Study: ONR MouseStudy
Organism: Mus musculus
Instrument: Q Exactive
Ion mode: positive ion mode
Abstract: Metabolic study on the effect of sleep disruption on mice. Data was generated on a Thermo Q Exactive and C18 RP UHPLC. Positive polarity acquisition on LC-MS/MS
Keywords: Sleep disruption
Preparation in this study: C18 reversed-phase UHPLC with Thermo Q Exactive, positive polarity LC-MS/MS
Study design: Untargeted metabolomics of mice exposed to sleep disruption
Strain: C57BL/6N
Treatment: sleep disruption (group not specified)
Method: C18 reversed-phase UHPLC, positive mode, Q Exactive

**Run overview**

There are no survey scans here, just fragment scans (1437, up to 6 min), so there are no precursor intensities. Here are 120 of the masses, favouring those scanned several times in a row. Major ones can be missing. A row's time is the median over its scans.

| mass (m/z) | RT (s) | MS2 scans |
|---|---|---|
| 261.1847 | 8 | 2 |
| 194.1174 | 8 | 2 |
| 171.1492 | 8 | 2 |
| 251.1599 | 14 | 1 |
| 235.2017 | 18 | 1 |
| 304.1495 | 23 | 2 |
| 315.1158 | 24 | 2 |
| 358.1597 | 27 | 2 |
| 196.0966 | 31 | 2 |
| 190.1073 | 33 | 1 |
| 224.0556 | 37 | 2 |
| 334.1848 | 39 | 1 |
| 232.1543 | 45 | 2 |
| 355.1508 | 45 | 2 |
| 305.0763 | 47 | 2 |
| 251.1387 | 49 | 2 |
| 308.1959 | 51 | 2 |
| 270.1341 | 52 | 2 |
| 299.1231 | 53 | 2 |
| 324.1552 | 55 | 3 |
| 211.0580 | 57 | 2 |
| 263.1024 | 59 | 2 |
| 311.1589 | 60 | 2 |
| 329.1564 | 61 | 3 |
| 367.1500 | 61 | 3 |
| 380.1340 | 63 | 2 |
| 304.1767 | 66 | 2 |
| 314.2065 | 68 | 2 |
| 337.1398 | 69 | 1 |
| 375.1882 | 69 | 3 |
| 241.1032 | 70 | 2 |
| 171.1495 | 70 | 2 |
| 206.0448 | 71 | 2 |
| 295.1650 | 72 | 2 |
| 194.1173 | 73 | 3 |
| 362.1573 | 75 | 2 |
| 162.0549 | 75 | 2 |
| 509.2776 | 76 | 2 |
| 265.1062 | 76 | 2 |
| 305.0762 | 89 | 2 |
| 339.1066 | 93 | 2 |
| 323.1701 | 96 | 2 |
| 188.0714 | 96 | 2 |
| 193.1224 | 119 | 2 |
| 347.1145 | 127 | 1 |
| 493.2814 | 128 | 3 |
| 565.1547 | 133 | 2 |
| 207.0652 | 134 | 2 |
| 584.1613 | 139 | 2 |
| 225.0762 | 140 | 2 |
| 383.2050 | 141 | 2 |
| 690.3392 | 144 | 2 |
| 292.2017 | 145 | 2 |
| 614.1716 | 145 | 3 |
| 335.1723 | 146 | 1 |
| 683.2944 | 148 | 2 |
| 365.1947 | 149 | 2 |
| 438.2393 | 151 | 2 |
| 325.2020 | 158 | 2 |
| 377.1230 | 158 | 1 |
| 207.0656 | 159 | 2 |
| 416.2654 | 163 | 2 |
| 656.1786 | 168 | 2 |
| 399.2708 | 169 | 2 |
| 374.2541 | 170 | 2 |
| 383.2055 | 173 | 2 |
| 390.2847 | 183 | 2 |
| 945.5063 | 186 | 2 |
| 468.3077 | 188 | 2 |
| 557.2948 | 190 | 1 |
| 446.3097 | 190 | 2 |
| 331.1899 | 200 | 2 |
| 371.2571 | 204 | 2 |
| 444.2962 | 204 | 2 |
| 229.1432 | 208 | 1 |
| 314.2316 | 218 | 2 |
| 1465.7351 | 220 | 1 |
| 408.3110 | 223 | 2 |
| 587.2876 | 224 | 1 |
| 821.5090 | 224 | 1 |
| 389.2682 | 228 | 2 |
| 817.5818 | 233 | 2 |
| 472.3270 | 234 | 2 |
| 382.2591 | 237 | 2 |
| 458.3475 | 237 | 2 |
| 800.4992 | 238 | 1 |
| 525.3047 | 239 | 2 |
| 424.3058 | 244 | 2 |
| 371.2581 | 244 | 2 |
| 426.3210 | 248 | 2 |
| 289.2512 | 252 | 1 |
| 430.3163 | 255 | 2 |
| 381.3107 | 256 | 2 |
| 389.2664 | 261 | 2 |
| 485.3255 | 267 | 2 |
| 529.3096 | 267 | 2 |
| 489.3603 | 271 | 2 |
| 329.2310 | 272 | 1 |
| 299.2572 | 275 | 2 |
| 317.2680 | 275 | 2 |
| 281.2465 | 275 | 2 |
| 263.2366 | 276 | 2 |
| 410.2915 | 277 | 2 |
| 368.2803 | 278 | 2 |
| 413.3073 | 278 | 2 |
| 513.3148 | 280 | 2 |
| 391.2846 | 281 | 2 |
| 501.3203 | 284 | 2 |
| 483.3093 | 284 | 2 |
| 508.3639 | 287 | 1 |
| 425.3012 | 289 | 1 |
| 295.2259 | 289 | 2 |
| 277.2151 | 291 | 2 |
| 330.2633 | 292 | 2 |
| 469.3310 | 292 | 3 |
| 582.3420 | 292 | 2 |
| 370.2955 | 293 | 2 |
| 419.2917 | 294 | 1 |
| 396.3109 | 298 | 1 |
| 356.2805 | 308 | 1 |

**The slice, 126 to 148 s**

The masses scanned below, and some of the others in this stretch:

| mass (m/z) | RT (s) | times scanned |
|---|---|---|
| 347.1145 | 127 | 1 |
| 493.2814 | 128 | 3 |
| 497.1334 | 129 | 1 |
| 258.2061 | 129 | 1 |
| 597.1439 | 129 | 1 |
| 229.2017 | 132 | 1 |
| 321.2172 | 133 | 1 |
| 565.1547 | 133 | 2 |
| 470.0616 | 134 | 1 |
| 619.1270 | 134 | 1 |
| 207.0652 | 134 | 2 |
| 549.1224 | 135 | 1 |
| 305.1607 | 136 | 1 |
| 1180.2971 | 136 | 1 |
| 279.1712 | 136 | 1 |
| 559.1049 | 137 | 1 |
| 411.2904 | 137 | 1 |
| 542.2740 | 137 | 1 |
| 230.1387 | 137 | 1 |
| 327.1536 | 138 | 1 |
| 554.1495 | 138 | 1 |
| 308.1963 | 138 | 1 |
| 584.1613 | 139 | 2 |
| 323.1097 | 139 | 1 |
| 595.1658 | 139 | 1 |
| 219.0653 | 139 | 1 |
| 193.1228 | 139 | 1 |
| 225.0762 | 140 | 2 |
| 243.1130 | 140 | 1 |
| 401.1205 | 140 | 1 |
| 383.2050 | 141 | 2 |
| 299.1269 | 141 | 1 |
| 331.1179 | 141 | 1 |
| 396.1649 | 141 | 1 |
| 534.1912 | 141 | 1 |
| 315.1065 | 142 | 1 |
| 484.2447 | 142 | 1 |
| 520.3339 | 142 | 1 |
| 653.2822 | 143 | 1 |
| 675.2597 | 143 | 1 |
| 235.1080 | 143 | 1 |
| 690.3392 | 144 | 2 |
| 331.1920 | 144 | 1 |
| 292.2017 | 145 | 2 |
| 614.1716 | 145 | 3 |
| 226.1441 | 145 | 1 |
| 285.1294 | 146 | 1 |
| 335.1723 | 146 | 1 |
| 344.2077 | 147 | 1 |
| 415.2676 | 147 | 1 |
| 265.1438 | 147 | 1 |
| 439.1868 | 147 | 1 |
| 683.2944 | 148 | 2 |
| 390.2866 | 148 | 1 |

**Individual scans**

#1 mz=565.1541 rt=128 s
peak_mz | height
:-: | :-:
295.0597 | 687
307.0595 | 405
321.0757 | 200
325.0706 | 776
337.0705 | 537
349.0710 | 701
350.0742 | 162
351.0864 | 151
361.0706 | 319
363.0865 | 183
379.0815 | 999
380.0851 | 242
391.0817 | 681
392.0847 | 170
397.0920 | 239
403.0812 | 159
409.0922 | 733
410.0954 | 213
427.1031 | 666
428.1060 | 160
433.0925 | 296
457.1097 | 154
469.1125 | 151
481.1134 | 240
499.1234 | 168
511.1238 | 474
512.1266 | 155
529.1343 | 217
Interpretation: [M+H]+ of Isoschaftoside (C26H28O14); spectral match. O=c1cc(-c2ccc(O)cc2)oc2c(C3OC(CO)C(O)C(O)C3O)c(O)c(C3OCC(O)C(O)C3O)c(O)c12.
Peaks: 529.1343: C26H25O12+; 511.1238: C26H23O11+; 499.1234: C25H23O11+; 481.1134: C25H21O10+; 433.0925: C24H17O8+; 427.1031: C22H19O9+; 403.0812: C23H15O7+; 397.0920: C21H17O8+; 351.0864: C20H15O6+; 337.0705: C19H13O6+; 325.0706: C18H13O6+; 307.0595: C18H11O5+; 295.0597: C17H11O5+

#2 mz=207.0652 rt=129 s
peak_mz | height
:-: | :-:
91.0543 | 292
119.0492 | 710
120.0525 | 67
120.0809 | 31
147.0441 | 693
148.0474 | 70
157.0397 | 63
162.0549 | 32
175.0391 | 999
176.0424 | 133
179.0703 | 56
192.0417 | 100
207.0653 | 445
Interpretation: The ion is C11H11O4+. Class: Cinnamic acids and derivatives.
Peaks: 207.0653: C11H11O4+ precursor; 192.0417: C10H8O4+•; 179.0703: C10H11O3+; 175.0391: C10H7O3+; 147.0441: C9H7O2+; 119.0492: C8H7O+; 91.0543: C7H7+

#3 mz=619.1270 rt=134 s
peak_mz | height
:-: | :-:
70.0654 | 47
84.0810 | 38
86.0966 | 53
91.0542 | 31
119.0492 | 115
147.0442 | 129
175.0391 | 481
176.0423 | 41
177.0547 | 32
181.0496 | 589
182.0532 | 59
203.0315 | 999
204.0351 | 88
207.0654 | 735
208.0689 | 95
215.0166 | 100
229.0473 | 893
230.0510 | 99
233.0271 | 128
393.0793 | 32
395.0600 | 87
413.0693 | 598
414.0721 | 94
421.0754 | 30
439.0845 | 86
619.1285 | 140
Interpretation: Likely formula C26H28O16 ([M+Na]+, ion C26H28NaO16+). Class: Organooxygen compounds.
Chance of each structure for C26H28O16 [M+Na]+: 15% COc1cc(C=CC(=O)OC(C(=O)O)C(O)C(O)C(OC(=O)c2cc(OC)c(O)c(OC)c2)C(=O)O)cc(OC)c1O (in silico); 85% something else
Peaks: 619.1285: C26H28NaO16+ precursor; 439.0845: C17H20NaO12+; 233.0271: C6H10NaO8+; 229.0473: C11H10NaO4+; 215.0166: C6H8NaO7+; 207.0654: C11H11O4+; 203.0315: C9H8NaO4+; 181.0496: C9H9O4+; 175.0391: C10H7O3+; 147.0442: C9H7O2+; 119.0492: C8H7O+

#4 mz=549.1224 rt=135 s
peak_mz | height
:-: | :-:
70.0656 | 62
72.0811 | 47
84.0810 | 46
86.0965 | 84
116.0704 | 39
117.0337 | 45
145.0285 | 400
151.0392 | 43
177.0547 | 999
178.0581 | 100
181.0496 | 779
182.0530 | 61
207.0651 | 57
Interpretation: Ion formula probably C25H25O14+.
Peaks: 207.0651: C11H11O4+; 181.0496: C9H9O4+; 177.0547: C10H9O3+; 151.0392: C8H7O3+; 145.0285: C9H5O2+; 117.0337: C8H5O+

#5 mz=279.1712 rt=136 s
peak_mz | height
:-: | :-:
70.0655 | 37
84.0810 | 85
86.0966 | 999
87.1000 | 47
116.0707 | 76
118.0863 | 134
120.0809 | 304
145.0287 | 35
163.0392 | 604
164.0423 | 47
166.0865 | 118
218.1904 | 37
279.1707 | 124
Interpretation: Level 3: C15H22N2O3 | [M+H]+ | H-Leu-Phe-OH or isomer | CC(C)CC(N)C(=O)NC(Cc1ccccc1)C(=O)O.
Peaks: 279.1707: C15H23N2O3+ precursor; 166.0865: C9H12NO2+; 120.0809: C8H10N+; 116.0707: C5H10NO2+; 86.0966: C5H12N+; 84.0810: C5H10N+; 70.0655: C4H8N+

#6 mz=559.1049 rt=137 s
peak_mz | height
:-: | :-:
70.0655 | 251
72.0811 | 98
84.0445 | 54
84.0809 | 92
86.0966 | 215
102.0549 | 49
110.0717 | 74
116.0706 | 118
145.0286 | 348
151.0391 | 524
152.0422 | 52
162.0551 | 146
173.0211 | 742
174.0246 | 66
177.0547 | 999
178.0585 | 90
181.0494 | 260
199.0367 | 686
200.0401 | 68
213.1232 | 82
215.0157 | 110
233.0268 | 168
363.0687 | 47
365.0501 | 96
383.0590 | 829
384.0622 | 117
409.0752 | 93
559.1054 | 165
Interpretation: Low-mass fragments fit 116.0706 C5H10NO2+, 86.0966 C5H12N+, 84.0809 C5H10N+, 84.0445 C4H6NO+, 72.0811 C4H10N+, 70.0655 C4H8N+.

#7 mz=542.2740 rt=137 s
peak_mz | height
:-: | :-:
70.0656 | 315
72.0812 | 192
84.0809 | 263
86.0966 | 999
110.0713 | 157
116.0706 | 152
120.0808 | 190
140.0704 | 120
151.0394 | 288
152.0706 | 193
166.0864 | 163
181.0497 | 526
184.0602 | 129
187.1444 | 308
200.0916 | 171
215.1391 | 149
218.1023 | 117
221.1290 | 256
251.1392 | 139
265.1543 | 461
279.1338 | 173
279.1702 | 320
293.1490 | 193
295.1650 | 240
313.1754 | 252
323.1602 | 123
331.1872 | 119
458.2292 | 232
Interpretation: Likely formula C25H39N3O10 ([M+H]+, ion C25H40N3O10+).
Chance of each structure for C25H39N3O10 [M+H]+: 16% CC(C)CC(NC(=O)C(NCC(=O)C(O)C(O)C(O)CO)C(C)O)C(=O)NC(Cc1ccccc1)C(=O)O (in silico); 3% CCC(C)C(NC(=O)C(NCC(=O)C(O)C(O)C(O)CO)C(C)O)C(=O)NC(Cc1ccccc1)C(=O)O (in silico); 81% something else
Peaks: 458.2292: C24H32N3O6+; 331.1872: C15H27N2O6+; 323.1602: C16H23N2O5+; 313.1754: C15H25N2O5+; 295.1650: C15H23N2O4+; 293.1490: C15H21N2O4+; 279.1702: C15H23N2O3+; 279.1338: C14H19N2O4+; 265.1543: C14H21N2O3+; 251.1392: C13H19N2O3+; 221.1290: C12H17N2O2+; 218.1023: C9H16NO5+; 215.1391: C10H19N2O3+; 200.0916: C9H14NO4+; 187.1444: C9H19N2O2+; 184.0602: C8H10NO4+; 181.0497: C9H9O4+; 166.0864: C9H12NO2+; 152.0706: C8H10NO2+; 151.0394: C8H7O3+; 140.0704: C7H10NO2+; 120.0808: C8H10N+; 116.0706: C5H10NO2+; 110.0713: C5H8N3+; 86.0966: C5H12N+; 84.0809: C5H10N+; 72.0812: C4H10N+; 70.0656: C4H8N+

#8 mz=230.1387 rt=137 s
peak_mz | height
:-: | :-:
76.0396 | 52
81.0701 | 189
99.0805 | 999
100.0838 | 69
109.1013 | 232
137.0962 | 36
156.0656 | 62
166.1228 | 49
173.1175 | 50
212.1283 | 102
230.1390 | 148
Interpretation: The ion is C11H20NO4+. Class: Carboxylic acids and derivatives.
Peaks: 230.1390: C11H20NO4+ precursor; 212.1283: C11H18NO3+; 173.1175: C9H17O3+; 166.1228: C10H16NO+; 156.0656: C7H10NO3+; 109.1013: C8H13+; 99.0805: C6H11O+; 81.0701: C6H9+; 76.0396: C2H6NO2+

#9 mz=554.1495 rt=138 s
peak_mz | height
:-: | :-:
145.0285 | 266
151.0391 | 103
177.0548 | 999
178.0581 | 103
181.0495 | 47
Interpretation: Likely formula C24H24O14 ([M+NH4]+, ion C24H28NO14+).
Chance of each structure for C24H24O14 [M+NH4]+: 7% COc1cc(C=CC(=O)OC(C(O)C(=O)O)C(O)C(OC(=O)c2ccc(O)c(OC)c2)C(=O)O)ccc1O (in silico); 6% COc1cc(C=CC(=O)OC(C(=O)O)C(O)C(O)C(OC(=O)c2ccc(O)c(OC)c2)C(=O)O)ccc1O (in silico); 87% something else
Peaks: 181.0495: C9H9O4+; 177.0548: C10H9O3+; 151.0391: C8H7O3+; 145.0285: C9H5O2+

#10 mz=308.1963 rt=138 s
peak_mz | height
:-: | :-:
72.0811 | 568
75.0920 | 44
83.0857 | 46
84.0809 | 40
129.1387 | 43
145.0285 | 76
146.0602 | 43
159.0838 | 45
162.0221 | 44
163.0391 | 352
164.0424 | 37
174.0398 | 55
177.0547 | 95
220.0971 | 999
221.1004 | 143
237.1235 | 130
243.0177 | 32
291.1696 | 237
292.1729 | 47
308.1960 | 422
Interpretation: The ion is C16H26N3O3+.
Peaks: 308.1960: C16H26N3O3+ precursor; 291.1696: C16H23N2O3+; 237.1235: C12H17N2O3+; 220.0971: C12H14NO3+; 177.0547: C10H9O3+; 163.0391: C9H7O3+; 146.0602: C9H8NO+; 145.0285: C9H5O2+; 129.1387: C7H17N2+; 84.0809: C5H10N+; 83.0857: C6H11+; 75.0920: C3H11N2+; 72.0811: C4H10N+

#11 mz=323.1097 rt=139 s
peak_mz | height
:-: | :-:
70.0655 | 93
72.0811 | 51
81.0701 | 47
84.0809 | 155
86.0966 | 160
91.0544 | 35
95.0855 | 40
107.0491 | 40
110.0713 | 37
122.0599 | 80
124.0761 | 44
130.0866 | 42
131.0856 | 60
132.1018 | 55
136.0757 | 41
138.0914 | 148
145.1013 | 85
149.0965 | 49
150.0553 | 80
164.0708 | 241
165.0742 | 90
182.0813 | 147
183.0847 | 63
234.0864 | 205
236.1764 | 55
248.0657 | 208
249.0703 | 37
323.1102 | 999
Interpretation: Low-mass fragments fit 149.0965 C10H13O+, 145.1013 C11H13+, 131.0856 C10H11+, 130.0866 C6H12NO2+, 95.0855 C7H11+, 91.0544 C7H7+, 86.0966 C5H12N+, 84.0809 C5H10N+, 81.0701 C6H9+, 72.0811 C4H10N+, 70.0655 C4H8N+.

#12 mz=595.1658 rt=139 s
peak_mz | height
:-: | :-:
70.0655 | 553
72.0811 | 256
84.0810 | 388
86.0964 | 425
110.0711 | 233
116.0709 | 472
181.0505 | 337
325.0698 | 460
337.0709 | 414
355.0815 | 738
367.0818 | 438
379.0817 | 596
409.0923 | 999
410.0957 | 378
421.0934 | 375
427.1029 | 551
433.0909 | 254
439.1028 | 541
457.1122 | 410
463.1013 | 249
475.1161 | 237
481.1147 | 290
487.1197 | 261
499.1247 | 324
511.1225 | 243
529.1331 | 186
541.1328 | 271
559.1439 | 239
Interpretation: Mass differences fit 2 H2O to 559.1439, 3 H2O to 541.1328. Low-mass fragments fit 116.0709 C5H10NO2+, 110.0711 C5H8N3+, 86.0964 C5H12N+, 84.0810 C5H10N+, 72.0811 C4H10N+, 70.0655 C4H8N+.

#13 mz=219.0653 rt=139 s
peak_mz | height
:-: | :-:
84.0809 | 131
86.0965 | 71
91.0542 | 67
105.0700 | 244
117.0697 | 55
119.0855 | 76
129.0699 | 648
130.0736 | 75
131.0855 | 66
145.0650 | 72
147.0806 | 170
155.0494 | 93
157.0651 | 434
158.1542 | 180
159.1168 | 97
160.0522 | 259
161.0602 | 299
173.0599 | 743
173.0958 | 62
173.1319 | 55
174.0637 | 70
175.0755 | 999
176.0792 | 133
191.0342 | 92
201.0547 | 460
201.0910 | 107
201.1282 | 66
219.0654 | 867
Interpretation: Formula C12H10O4 ([M+H]+), rings plus double bonds: 8. No structure assigned.
Peaks: 219.0654: C12H11O4+ precursor; 201.0547: C12H9O3+; 191.0342: C10H7O4+; 175.0755: C11H11O2+; 173.0599: C11H9O2+; 161.0602: C10H9O2+; 160.0522: C10H8O2+•; 157.0651: C11H9O+; 155.0494: C11H7O+; 147.0806: C10H11O+; 145.0650: C10H9O+; 131.0855: C10H11+; 129.0699: C10H9+; 119.0855: C9H11+; 117.0697: C9H9+; 105.0700: C8H9+; 91.0542: C7H7+

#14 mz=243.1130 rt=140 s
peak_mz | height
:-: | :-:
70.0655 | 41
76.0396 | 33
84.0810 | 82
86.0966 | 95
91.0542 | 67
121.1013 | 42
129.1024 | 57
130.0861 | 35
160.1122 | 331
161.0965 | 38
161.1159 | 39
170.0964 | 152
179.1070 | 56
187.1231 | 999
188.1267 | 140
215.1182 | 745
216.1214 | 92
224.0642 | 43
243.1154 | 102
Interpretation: The ion is C14H15N2O2+.
Chance of each structure: 13% cyclo(6,7-en-Pro-Phe), O=C1NC(Cc2ccccc2)C(=O)N2CCC=C12 as [M+H]+; 3% Penicillatide B, O=C1NC(O)(Cc2ccccc2)C(=O)N2CCCC12 as [M+H-H2O]+; 84% something else
Peaks: 243.1154: C14H15N2O2+ precursor; 215.1182: C13H15N2O+; 187.1231: C12H15N2+; 170.0964: C12H12N+; 160.1122: C11H14N+; 91.0542: C7H7+; 84.0810: C5H10N+; 70.0655: C4H8N+

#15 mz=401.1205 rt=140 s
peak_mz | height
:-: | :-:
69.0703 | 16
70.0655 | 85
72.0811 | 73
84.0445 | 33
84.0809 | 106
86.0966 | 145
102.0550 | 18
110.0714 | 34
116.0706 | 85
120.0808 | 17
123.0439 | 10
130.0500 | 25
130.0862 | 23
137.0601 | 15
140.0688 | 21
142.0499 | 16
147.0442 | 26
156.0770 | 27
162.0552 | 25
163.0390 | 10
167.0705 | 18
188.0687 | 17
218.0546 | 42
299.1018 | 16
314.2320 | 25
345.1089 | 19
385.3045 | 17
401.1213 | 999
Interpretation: Low-mass fragments fit 142.0499 C6H8NO3+, 130.0500 C5H8NO3+, 120.0808 C8H10N+, 116.0706 C5H10NO2+, 102.0550 C4H8NO2+, 86.0966 C5H12N+, 84.0809 C5H10N+, 84.0445 C4H6NO+, 72.0811 C4H10N+, 70.0655 C4H8N+, 69.0703 C5H9+.

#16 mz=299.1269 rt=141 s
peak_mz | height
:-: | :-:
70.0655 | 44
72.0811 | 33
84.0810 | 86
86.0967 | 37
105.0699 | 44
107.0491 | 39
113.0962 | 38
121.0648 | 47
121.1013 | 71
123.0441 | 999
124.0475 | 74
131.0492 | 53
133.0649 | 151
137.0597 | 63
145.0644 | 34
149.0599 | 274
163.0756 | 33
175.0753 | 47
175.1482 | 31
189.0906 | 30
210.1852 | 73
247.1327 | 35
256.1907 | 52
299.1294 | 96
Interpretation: The ion is C18H19O4+.
Chance of each structure: 33% 2',4'-Dihydroxy-3,7':4,8'-diepoxylign-7-ene, CC=Cc1ccc2c(c1)OC(c1ccc(O)cc1O)C(C)O2 as [M+H]+; 7% OCC(Cc1ccc(O)c(O)c1)C(CO)Cc1ccc(O)c(O)c1 as [M+H-2H2O]+; 60% something else
Peaks: 299.1294: C18H19O4+ precursor; 175.0753: C11H11O2+; 149.0599: C9H9O2+; 137.0597: C8H9O2+; 133.0649: C9H9O+; 131.0492: C9H7O+; 123.0441: C7H7O2+; 121.0648: C8H9O+; 105.0699: C8H9+

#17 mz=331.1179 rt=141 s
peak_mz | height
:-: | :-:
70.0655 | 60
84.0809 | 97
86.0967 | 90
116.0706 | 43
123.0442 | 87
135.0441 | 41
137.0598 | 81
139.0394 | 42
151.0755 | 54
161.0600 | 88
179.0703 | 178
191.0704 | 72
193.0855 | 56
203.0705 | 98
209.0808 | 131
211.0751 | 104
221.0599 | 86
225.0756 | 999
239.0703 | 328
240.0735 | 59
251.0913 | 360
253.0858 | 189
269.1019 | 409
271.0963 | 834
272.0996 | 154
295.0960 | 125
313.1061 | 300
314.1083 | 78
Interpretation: Ion formula probably C18H19O6+.
Peaks: 313.1061: C18H17O5+; 295.0960: C18H15O4+; 271.0963: C16H15O4+; 253.0858: C16H13O3+; 251.0913: C13H15O5+; 239.0703: C15H11O3+; 225.0756: C11H13O5+; 221.0599: C15H9O2+; 211.0751: C14H11O2+; 209.0808: C11H13O4+; 203.0705: C12H11O3+; 193.0855: C11H13O3+; 191.0704: C11H11O3+; 179.0703: C10H11O3+; 161.0600: C10H9O2+; 151.0755: C9H11O2+; 139.0394: C7H7O3+; 137.0598: C8H9O2+; 135.0441: C8H7O2+; 123.0442: C7H7O2+

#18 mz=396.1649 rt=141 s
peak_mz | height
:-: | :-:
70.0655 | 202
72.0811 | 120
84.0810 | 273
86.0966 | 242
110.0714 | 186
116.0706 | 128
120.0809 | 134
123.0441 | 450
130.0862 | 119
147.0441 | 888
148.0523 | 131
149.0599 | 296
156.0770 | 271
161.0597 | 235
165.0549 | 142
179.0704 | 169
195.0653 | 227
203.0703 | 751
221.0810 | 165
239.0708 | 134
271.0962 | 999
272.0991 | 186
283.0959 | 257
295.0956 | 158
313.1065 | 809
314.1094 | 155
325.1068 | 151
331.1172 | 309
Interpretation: The ion is C19H26NO8+.
Peaks: 331.1172: C18H19O6+; 325.1068: C19H17O5+; 313.1065: C18H17O5+; 295.0956: C18H15O4+; 283.0959: C17H15O4+; 271.0962: C16H15O4+; 221.0810: C12H13O4+; 203.0703: C12H11O3+; 195.0653: C10H11O4+; 179.0704: C10H11O3+; 165.0549: C9H9O3+; 161.0597: C10H9O2+; 149.0599: C9H9O2+; 148.0523: C9H8O2+•; 147.0441: C9H7O2+; 123.0441: C7H7O2+

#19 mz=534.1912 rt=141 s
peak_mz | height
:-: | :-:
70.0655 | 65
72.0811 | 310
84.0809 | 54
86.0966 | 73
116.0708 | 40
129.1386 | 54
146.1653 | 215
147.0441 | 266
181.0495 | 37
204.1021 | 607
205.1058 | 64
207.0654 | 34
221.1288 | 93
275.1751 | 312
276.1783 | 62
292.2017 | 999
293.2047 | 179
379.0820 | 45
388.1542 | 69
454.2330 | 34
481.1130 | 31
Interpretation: Likely formula C25H31N3O8S ([M+H]+, ion C25H32N3O8S+).
Chance of each structure for C25H31N3O8S [M+H]+: 12% O=C(C=Cc1ccc(O)cc1)NCCCCNCCCNC(=O)C=Cc1ccc(O)c(OS(=O)(=O)O)c1 (in silico); 5% O=C(C=Cc1ccc(O)cc1)NCCCCNCCCNC(=O)C=Cc1ccc(OS(=O)(=O)O)c(O)c1 (in silico); 83% something else
Peaks: 292.2017: C16H26N3O2+; 275.1751: C16H23N2O2+; 221.1288: C12H17N2O2+; 204.1021: C12H14NO2+; 147.0441: C9H7O2+; 146.1653: C7H20N3+; 129.1386: C7H17N2+; 116.0708: C5H10NO2+; 86.0966: C5H12N+; 84.0809: C5H10N+; 72.0811: C4H10N+; 70.0655: C4H8N+

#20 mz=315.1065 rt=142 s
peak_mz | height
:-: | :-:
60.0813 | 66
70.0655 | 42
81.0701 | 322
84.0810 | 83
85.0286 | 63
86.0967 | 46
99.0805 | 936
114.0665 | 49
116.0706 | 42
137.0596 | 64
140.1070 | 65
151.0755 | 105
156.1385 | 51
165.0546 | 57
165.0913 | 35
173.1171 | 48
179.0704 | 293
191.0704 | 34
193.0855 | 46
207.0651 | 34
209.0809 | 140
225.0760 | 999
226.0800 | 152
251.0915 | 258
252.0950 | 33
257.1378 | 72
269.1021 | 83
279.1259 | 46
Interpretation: Mass differences fit CH2O2 + H2O to 251.0915. Low-mass fragments fit 85.0286 C4H5O2+, 84.0810 C5H10N+, 81.0701 C6H9+, 60.0813 C3H10N+.

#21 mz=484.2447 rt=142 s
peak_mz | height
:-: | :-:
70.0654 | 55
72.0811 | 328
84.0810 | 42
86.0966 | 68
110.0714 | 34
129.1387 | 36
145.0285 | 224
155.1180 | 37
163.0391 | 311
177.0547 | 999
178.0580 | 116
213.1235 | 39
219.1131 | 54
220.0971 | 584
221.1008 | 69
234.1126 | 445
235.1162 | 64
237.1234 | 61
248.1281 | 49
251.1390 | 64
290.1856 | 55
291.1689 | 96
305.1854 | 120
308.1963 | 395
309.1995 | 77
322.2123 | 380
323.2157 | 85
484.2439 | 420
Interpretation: Tentative: Caffeoyl,feruloyl-spermidine (C26H33N3O6, [M+H]+), COc1cc(C=CC(=O)NCCCCNCCCNC(=O)C=Cc2ccc(O)c(O)c2)ccc1O, or a close isomer.
Peaks: 484.2439: C26H34N3O6+ precursor; 322.2123: C17H28N3O3+; 308.1963: C16H26N3O3+; 291.1689: C16H23N2O3+; 248.1281: C14H18NO3+; 220.0971: C12H14NO3+; 177.0547: C10H9O3+; 163.0391: C9H7O3+

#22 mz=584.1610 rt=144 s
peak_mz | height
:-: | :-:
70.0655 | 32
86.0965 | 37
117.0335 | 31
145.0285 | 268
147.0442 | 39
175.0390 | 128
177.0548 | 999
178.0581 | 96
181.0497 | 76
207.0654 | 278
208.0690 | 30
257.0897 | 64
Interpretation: Ion formula probably C25H30NO15+.
Chance of each structure for C25H26O15 [M+NH4]+: 9% COc1cc(C=CC(=O)OC(C(=O)O)C(O)C(O)C(OC(=O)c2cc(OC)c(O)c(OC)c2)C(=O)O)ccc1O (in silico); 4% COc1cc(C=CC(=O)OC(C(O)C(=O)O)C(O)C(OC(=O)c2cc(OC)c(O)c(OC)c2)C(=O)O)ccc1O (in silico); 87% something else
Peaks: 207.0654: C11H11O4+; 181.0497: C9H9O4+; 177.0548: C10H9O3+; 175.0390: C10H7O3+; 145.0285: C9H5O2+

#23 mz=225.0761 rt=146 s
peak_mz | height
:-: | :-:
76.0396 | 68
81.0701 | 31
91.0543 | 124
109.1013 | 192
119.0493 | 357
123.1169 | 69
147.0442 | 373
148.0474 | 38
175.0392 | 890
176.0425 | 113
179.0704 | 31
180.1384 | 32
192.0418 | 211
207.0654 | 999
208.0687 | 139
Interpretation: Neutral formula C11H12O5 ([M+H]+); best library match Sinapic acid, SMILES COc1cc(C=CC(=O)O)cc(OC)c1O.
Peaks: 207.0654: C11H11O4+; 192.0418: C10H8O4+•; 179.0704: C10H11O3+; 175.0392: C10H7O3+; 147.0442: C9H7O2+ coumaroyl acylium; 119.0493: C8H7O+; 91.0543: C7H7+ benzyl/tropylium

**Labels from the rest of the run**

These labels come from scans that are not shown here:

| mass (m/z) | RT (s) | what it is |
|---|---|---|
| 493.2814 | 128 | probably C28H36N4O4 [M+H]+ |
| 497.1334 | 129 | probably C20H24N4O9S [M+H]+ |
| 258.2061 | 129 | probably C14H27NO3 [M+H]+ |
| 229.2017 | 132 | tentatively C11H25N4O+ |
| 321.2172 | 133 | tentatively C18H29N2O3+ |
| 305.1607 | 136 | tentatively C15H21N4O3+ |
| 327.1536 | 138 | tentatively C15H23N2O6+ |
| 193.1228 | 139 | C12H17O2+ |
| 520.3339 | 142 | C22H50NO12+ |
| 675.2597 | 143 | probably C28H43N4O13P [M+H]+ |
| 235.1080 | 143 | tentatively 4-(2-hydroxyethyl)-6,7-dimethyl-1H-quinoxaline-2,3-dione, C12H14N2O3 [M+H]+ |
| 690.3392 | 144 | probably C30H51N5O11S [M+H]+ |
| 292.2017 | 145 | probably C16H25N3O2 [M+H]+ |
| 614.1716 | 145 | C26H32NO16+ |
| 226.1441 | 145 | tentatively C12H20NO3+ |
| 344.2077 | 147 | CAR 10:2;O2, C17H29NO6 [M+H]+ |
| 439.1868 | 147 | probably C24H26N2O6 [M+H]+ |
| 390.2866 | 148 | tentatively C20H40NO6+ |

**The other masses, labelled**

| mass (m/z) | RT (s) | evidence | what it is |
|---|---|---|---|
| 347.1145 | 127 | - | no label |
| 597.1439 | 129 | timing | probably [M+H]+ of the molecule that gives 619.1270 (C26H28O16) |
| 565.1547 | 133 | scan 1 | putatively Isoschaftoside, C26H28O14 [M+H]+ |
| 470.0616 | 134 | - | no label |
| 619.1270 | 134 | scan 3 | probably C26H28O16 [M+Na]+ |
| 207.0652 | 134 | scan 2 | C11H11O4+ |
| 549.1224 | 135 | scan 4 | tentatively C25H25O14+ |
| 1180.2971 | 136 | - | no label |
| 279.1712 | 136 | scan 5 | tentatively H-Leu-Phe-OH or an isomer, C15H22N2O3 [M+H]+ |
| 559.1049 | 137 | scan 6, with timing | probably [M+Na]+ of the molecule that gives 554.1495 (C24H24O14) |
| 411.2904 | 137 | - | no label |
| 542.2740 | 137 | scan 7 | probably C25H39N3O10 [M+H]+ |
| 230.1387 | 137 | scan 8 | C11H20NO4+ |
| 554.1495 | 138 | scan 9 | probably C24H24O14 [M+NH4]+ |
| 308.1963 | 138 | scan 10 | C16H26N3O3+ |
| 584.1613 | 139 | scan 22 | tentatively C25H30NO15+ |
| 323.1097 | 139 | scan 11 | no label |
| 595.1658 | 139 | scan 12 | no label |
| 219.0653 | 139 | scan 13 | probably C12H10O4 [M+H]+ |
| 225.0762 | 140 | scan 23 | putatively Sinapic acid, C11H12O5 [M+H]+ |
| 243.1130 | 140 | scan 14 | C14H15N2O2+ |
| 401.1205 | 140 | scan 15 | no label |
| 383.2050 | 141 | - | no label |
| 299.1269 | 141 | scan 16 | C18H19O4+ |
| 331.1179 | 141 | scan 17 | tentatively C18H19O6+ |
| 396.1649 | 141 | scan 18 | C19H26NO8+ |
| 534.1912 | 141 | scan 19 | probably C25H31N3O8S [M+H]+ |
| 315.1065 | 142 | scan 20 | no label |
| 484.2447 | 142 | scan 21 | tentatively Caffeoyl,feruloyl-spermidine or an isomer, C26H33N3O6 [M+H]+ |
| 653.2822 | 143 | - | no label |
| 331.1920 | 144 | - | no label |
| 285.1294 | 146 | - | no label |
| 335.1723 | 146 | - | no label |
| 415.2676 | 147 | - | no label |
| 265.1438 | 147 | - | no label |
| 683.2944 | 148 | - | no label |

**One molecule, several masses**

- At 134 s, 2 masses probably come from one molecule, C26H28O16: 619.1270 [M+Na]+ and 597.1439 [M+H]+.
- At 138 s, 2 masses probably come from one molecule, C24H24O14: 554.1495 [M+NH4]+ and 559.1049 [M+Na]+.